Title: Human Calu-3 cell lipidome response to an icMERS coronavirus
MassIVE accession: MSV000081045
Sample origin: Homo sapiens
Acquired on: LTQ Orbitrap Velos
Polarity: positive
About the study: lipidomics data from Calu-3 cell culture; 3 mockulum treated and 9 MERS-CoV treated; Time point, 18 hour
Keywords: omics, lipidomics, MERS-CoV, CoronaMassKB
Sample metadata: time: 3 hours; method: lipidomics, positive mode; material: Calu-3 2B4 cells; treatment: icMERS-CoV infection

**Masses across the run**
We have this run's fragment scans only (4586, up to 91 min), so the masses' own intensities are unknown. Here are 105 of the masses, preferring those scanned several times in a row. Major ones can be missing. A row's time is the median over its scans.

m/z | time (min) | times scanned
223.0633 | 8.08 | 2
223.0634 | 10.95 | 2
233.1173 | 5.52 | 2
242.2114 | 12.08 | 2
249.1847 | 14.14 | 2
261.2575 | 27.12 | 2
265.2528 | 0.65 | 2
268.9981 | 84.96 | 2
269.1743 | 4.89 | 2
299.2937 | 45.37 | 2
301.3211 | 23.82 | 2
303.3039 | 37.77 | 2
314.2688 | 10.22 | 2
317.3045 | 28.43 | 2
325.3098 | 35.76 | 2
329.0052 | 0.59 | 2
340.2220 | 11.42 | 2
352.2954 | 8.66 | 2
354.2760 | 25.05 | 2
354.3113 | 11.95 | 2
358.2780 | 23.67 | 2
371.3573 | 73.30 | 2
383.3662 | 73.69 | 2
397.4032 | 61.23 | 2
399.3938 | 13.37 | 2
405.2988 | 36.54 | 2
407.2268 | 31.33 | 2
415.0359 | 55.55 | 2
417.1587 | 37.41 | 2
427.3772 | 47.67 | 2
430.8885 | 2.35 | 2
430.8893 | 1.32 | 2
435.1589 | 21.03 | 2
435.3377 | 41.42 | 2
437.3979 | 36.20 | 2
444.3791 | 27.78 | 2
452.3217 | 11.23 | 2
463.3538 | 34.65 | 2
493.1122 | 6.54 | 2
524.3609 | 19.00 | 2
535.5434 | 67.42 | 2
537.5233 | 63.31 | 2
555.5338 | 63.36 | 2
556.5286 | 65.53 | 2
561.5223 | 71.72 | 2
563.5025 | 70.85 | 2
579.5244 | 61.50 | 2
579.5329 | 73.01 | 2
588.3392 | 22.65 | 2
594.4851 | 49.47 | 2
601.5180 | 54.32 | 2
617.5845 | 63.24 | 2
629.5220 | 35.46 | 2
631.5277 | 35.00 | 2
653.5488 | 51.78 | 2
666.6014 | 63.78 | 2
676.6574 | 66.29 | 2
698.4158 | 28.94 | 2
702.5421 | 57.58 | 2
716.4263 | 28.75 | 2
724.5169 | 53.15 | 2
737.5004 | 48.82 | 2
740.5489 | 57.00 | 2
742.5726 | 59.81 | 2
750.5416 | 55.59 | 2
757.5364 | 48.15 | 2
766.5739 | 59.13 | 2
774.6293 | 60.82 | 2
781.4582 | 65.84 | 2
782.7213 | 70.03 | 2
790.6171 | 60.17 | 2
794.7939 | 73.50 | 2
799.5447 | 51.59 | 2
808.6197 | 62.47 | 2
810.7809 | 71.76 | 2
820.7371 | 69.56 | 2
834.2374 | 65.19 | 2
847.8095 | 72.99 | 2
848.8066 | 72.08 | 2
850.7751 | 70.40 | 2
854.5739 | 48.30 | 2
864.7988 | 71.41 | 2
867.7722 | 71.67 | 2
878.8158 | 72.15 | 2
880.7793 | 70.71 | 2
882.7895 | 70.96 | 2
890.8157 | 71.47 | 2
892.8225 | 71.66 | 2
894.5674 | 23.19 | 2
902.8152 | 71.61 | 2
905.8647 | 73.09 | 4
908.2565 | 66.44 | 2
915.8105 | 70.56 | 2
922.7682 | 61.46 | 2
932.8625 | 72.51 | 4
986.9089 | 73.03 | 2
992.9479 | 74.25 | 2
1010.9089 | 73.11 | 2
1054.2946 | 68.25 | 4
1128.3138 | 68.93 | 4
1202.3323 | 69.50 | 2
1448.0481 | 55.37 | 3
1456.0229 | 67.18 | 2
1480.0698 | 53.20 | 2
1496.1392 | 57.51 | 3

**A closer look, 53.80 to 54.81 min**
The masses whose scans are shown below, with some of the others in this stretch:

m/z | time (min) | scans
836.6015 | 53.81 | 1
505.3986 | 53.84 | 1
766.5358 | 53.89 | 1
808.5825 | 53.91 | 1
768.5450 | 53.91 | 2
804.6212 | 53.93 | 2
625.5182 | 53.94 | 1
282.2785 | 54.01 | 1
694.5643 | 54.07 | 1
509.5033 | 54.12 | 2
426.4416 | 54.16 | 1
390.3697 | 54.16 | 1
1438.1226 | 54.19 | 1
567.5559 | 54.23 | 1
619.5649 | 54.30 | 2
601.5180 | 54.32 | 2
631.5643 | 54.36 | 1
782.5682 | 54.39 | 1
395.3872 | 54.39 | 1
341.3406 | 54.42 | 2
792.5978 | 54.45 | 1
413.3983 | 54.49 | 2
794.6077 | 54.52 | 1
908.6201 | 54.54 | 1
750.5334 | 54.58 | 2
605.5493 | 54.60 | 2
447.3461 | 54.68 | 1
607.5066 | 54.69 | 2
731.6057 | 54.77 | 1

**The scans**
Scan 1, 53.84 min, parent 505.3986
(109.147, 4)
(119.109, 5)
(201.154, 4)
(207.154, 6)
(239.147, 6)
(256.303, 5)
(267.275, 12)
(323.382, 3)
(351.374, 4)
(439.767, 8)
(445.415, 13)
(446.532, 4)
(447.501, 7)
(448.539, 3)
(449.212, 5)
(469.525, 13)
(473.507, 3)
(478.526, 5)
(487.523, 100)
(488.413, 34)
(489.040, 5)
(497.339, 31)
Tentative composition C30H53N2O4+. A better scan would help confirm this. Some main peaks are unassigned, so the spectrum may be mixed.

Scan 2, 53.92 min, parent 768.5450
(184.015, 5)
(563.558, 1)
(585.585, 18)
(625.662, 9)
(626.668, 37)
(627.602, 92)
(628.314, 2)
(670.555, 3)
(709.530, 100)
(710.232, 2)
Tentative composition C43H77NO8P+. What was isolated is the M+2 isotope of that ion.

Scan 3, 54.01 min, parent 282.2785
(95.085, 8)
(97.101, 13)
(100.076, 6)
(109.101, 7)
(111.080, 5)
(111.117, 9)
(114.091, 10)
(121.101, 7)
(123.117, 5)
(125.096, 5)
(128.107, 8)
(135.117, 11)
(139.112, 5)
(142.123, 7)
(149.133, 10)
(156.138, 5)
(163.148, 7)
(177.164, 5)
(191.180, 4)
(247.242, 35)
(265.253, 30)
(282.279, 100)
Tentatively the lipid FA 18:1 amide (C18H35NO, [M+H]+). Confidence 0.61.
Peak assignments: m/z 282.279 C18H36NO+ precursor | m/z 265.253 C18H33O+ loss of NH3 | m/z 247.242 C18H31+ loss of H2O + NH3 | m/z 156.138 C9H18NO+ | m/z 149.133 C11H17+ | m/z 142.123 C8H16NO+ | m/z 139.112 C9H15O+ | m/z 135.117 C10H15+ | m/z 128.107 C7H14NO+ | m/z 125.096 C8H13O+ | m/z 123.117 C9H15+ | m/z 121.101 C9H13+ | m/z 114.091 C6H12NO+ | m/z 111.117 C8H15+ | m/z 111.080 C7H11O+ | m/z 109.101 C8H13+ | m/z 100.076 C5H10NO+ | m/z 97.101 C7H13+ | m/z 95.085 C7H11+

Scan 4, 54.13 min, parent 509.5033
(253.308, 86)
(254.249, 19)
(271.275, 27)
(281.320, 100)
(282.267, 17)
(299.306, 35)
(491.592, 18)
Ion C32H65N2O2+, likely [M+H]+ of C32H64N2O2; structure open. Confidence 0.89. Class: Fatty Acyls. A better scan would help confirm this.
Peak assignments: m/z 299.306 C18H39N2O+ | m/z 281.320 C20H41+ | m/z 271.275 C16H35N2O+
Structure candidates for C32H64N2O2 [M+H]+, most likely first: N-[2-(tetradecanoylamino)ethyl]hexadecanamide, CCCCCCCCCCCCCCCC(=O)NCCNC(=O)CCCCCCCCCCCCC (45%) | other (55%)

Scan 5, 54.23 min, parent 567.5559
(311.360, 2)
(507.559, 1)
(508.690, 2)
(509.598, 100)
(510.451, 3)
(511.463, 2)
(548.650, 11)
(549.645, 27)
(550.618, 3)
Reads as inorganic or metal-containing ion. Confidence 0.65.

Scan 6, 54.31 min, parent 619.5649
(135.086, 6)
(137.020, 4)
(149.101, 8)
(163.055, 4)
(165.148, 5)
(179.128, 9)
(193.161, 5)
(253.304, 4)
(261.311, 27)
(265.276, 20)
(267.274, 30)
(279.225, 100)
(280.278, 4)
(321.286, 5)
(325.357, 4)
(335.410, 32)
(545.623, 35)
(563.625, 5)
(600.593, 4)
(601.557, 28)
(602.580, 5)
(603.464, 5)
Tentative composition C40H75O4+. Some main peaks are unassigned, so the spectrum may be mixed.

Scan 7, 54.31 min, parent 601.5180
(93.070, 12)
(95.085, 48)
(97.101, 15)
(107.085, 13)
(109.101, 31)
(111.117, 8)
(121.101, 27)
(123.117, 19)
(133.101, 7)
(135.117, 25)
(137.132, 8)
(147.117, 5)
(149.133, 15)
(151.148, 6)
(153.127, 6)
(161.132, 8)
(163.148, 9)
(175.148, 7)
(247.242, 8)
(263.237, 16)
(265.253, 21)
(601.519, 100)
Ion C39H69O4+, likely [M+H-H2O]+ of C39H70O5; structure open. Confidence 0.84.
Peak assignments: m/z 601.519 C39H69O4+ precursor | m/z 265.253 C18H33O+ | m/z 263.237 C18H31O+ | m/z 247.242 C18H31+ | m/z 175.148 C13H19+ | m/z 163.148 C12H19+ | m/z 161.132 C12H17+ | m/z 153.127 C10H17O+ | m/z 151.148 C11H19+ | m/z 149.133 C11H17+ | m/z 147.117 C11H15+ | m/z 137.132 C10H17+ | m/z 135.117 C10H15+ | m/z 133.101 C10H13+ | m/z 123.117 C9H15+ | m/z 121.101 C9H13+ | m/z 111.117 C8H15+ | m/z 109.101 C8H13+ | m/z 107.085 C8H11+ | m/z 97.101 C7H13+ | m/z 95.085 C7H11+ | m/z 93.070 C7H9+

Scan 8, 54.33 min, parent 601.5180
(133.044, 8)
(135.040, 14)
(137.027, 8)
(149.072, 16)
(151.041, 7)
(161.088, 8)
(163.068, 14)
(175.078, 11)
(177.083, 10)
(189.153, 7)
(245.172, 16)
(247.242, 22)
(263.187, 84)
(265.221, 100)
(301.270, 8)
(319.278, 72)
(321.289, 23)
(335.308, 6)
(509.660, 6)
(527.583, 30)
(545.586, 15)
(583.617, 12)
Tentative composition C39H69O4+. A better scan would help confirm this. Some main peaks are unassigned, so the spectrum may be mixed.

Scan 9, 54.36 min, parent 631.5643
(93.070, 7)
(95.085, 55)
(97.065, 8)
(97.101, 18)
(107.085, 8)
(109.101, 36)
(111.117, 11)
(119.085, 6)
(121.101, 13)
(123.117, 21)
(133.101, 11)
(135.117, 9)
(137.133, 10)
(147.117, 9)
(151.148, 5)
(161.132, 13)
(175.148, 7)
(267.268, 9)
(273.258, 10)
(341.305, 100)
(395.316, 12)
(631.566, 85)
Ion C41H75O4+, likely [M+H-H2O]+ of C41H76O5; structure open. Confidence 0.91. Class: Glycerolipids.
Peak assignments: m/z 631.566 C41H75O4+ precursor | m/z 395.316 C24H43O4+ | m/z 341.305 C21H41O3+ | m/z 273.258 C20H33+ | m/z 267.268 C18H35O+ | m/z 175.148 C13H19+ | m/z 161.132 C12H17+ | m/z 151.148 C11H19+ | m/z 147.117 C11H15+ | m/z 137.133 C10H17+ | m/z 135.117 C10H15+ | m/z 133.101 C10H13+ | m/z 123.117 C9H15+ | m/z 121.101 C9H13+ | m/z 119.085 C9H11+ | m/z 111.117 C8H15+ | m/z 109.101 C8H13+ | m/z 107.085 C8H11+ | m/z 97.101 C7H13+ | m/z 97.065 C6H9O+ | m/z 95.085 C7H11+ | m/z 93.070 C7H9+

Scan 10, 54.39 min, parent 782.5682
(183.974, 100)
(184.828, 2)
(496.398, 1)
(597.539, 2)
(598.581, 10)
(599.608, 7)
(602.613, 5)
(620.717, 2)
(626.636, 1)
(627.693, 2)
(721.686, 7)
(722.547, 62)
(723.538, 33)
Tentative composition C44H81NO8P+. Some main peaks are unassigned, so the spectrum may be mixed.

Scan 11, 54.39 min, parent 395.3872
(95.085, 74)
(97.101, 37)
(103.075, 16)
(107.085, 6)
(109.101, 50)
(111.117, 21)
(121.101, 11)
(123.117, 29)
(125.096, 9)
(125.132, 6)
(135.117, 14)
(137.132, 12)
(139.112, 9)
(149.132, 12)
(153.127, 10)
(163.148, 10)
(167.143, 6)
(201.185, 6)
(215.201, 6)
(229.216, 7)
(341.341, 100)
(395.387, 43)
Tentative composition C26H51O2+. Confidence 0.89.
Peak assignments: m/z 395.387 C26H51O2+ precursor | m/z 341.341 C22H45O2+ loss of C4H6 | m/z 229.216 C14H29O2+ | m/z 215.201 C13H27O2+ | m/z 201.185 C12H25O2+ | m/z 167.143 C11H19O+ | m/z 163.148 C12H19+ | m/z 153.127 C10H17O+ | m/z 149.132 C11H17+ | m/z 139.112 C9H15O+ | m/z 137.132 C10H17+ | m/z 135.117 C10H15+ | m/z 125.132 C9H17+ | m/z 125.096 C8H13O+ | m/z 123.117 C9H15+ | m/z 121.101 C9H13+ | m/z 111.117 C8H15+ | m/z 109.101 C8H13+ | m/z 107.085 C8H11+ | m/z 103.075 C5H11O2+ | m/z 97.101 C7H13+ | m/z 95.085 C7H11+

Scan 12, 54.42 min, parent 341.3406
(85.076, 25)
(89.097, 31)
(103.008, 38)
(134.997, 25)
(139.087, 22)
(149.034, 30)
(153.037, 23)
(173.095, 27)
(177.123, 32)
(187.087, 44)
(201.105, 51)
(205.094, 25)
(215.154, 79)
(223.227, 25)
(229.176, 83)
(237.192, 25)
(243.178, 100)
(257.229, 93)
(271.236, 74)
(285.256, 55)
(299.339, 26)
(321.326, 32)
Tentative composition C22H45O2+. Some main peaks are unassigned, so the spectrum may be mixed.

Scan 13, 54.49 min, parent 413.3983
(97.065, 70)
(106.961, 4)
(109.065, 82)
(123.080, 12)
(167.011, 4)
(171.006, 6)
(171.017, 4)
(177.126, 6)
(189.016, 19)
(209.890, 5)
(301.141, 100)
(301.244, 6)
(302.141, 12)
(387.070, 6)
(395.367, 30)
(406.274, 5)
Small ions: 123.080 C8H11O+, 109.065 C7H9O+, 97.065 C6H9O+. No formula scored well. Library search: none.

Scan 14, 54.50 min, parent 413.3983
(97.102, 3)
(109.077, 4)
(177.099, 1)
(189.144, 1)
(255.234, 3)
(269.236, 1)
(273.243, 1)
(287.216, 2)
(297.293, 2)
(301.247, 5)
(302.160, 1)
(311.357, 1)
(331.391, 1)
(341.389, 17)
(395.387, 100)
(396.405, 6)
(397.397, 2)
Neutral losses: H2O to 395.387. Tentative formulas, best first: C26H53O3+ 0.92. If right, neutral C26H52O3, [M+H]+. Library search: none.

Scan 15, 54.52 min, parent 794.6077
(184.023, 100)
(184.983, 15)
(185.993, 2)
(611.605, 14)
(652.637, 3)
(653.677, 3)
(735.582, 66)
Tentative composition C46H85NO7P+. A better scan would help confirm this.

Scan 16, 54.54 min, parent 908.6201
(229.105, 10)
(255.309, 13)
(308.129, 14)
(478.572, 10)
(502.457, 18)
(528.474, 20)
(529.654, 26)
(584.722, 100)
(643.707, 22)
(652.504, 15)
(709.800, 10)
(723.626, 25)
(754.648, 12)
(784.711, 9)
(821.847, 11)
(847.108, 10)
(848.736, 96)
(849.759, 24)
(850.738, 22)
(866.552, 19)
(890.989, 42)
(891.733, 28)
Tentative composition C47H91NO13P+. Some main peaks are unassigned, so the spectrum may be mixed.

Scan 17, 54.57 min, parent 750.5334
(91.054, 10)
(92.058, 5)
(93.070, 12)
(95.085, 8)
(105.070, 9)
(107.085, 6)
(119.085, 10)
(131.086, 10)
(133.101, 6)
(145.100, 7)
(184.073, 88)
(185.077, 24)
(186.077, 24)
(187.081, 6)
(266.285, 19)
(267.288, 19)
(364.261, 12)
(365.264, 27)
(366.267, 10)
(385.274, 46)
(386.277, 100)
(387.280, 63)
Small ions: 133.101 C10H13+, 131.086 C10H11+, 119.085 C9H11+, 107.085 C8H11+, 105.070 C8H9+, 95.085 C7H11+, 93.070 C7H9+, 91.054 C7H7+. No formula scored well. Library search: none.

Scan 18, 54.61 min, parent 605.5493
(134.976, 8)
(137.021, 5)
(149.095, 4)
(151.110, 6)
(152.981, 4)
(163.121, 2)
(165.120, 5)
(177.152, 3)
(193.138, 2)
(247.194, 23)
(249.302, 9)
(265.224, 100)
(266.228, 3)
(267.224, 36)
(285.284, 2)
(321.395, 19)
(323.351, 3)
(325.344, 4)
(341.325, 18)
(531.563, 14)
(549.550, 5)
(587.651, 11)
Ion formula C39H73O4+; adduct and structure open. A better scan would help confirm this. Some main peaks are unassigned, so the spectrum may be mixed.

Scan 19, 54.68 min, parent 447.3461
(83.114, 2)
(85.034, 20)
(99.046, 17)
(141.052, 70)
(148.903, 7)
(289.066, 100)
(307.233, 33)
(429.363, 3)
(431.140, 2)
Tentative composition C28H47O4+. A better scan would help confirm this. Some main peaks are unassigned, so the spectrum may be mixed.

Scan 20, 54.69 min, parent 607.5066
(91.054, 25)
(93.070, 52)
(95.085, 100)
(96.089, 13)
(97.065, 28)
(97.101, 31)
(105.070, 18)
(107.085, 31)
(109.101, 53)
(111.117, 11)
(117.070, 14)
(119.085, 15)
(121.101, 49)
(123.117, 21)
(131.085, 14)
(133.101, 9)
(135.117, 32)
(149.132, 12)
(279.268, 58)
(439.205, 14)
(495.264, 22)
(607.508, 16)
Tentative composition C41H67O3+.
Peak assignments: m/z 607.508 C41H67O3+ precursor | m/z 279.268 C19H35O+ | m/z 149.132 C11H17+ | m/z 135.117 C10H15+ | m/z 133.101 C10H13+ | m/z 131.085 C10H11+ | m/z 123.117 C9H15+ | m/z 121.101 C9H13+ | m/z 119.085 C9H11+ | m/z 117.070 C9H9+ | m/z 111.117 C8H15+ | m/z 109.101 C8H13+ | m/z 107.085 C8H11+ | m/z 105.070 C8H9+ | m/z 97.101 C7H13+ | m/z 97.065 C6H9O+ | m/z 95.085 C7H11+ | m/z 93.070 C7H9+ | m/z 91.054 C7H7+

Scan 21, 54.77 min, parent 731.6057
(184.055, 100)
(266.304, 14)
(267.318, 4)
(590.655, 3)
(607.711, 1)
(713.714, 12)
Tentative composition C41H84N2O6P+. A better scan would help confirm this. Some main peaks are unassigned, so the spectrum may be mixed.

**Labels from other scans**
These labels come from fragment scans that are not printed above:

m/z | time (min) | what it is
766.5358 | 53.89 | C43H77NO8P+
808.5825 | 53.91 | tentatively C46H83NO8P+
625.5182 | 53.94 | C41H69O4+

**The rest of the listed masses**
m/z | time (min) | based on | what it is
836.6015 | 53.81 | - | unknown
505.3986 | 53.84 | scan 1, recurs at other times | tentatively C30H53N2O4+ (the spectrum may be mixed) (perhaps background, or a peak's tail)
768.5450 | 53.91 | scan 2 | perhaps an isotope peak of C43H77NO8P+
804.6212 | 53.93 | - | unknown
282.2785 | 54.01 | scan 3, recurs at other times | tentatively FA 18:1 amide, C18H35NO [M+H]+, usually a lab contaminant (perhaps background, or a peak's tail)
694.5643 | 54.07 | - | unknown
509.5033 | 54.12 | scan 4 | probably C32H64N2O2 [M+H]+
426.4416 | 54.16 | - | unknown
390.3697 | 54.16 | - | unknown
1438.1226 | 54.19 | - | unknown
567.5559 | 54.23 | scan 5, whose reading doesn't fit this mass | unknown
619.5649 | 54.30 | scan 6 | tentatively C40H75O4+ (the spectrum may be mixed)
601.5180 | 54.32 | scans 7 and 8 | probably C39H70O5 [M+H-H2O]+
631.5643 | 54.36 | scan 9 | probably C41H76O5 [M+H-H2O]+
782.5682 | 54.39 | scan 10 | tentatively C44H81NO8P+ (the spectrum may be mixed)
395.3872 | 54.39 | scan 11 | tentatively C26H51O2+
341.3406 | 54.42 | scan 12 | tentatively C22H45O2+ (the spectrum may be mixed)
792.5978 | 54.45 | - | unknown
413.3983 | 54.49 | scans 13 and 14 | unknown
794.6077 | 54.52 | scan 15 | tentatively C46H85NO7P+
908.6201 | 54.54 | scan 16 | tentatively C47H91NO13P+ (the spectrum may be mixed)
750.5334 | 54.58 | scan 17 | unknown
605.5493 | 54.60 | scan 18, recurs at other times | probably C39H73O4+ (the spectrum may be mixed) (perhaps background, or a peak's tail)
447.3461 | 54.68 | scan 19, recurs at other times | tentatively C28H47O4+ (the spectrum may be mixed) (perhaps background, or a peak's tail)
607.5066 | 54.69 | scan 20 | tentatively C41H67O3+
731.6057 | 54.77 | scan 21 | tentatively C41H84N2O6P+ (the spectrum may be mixed)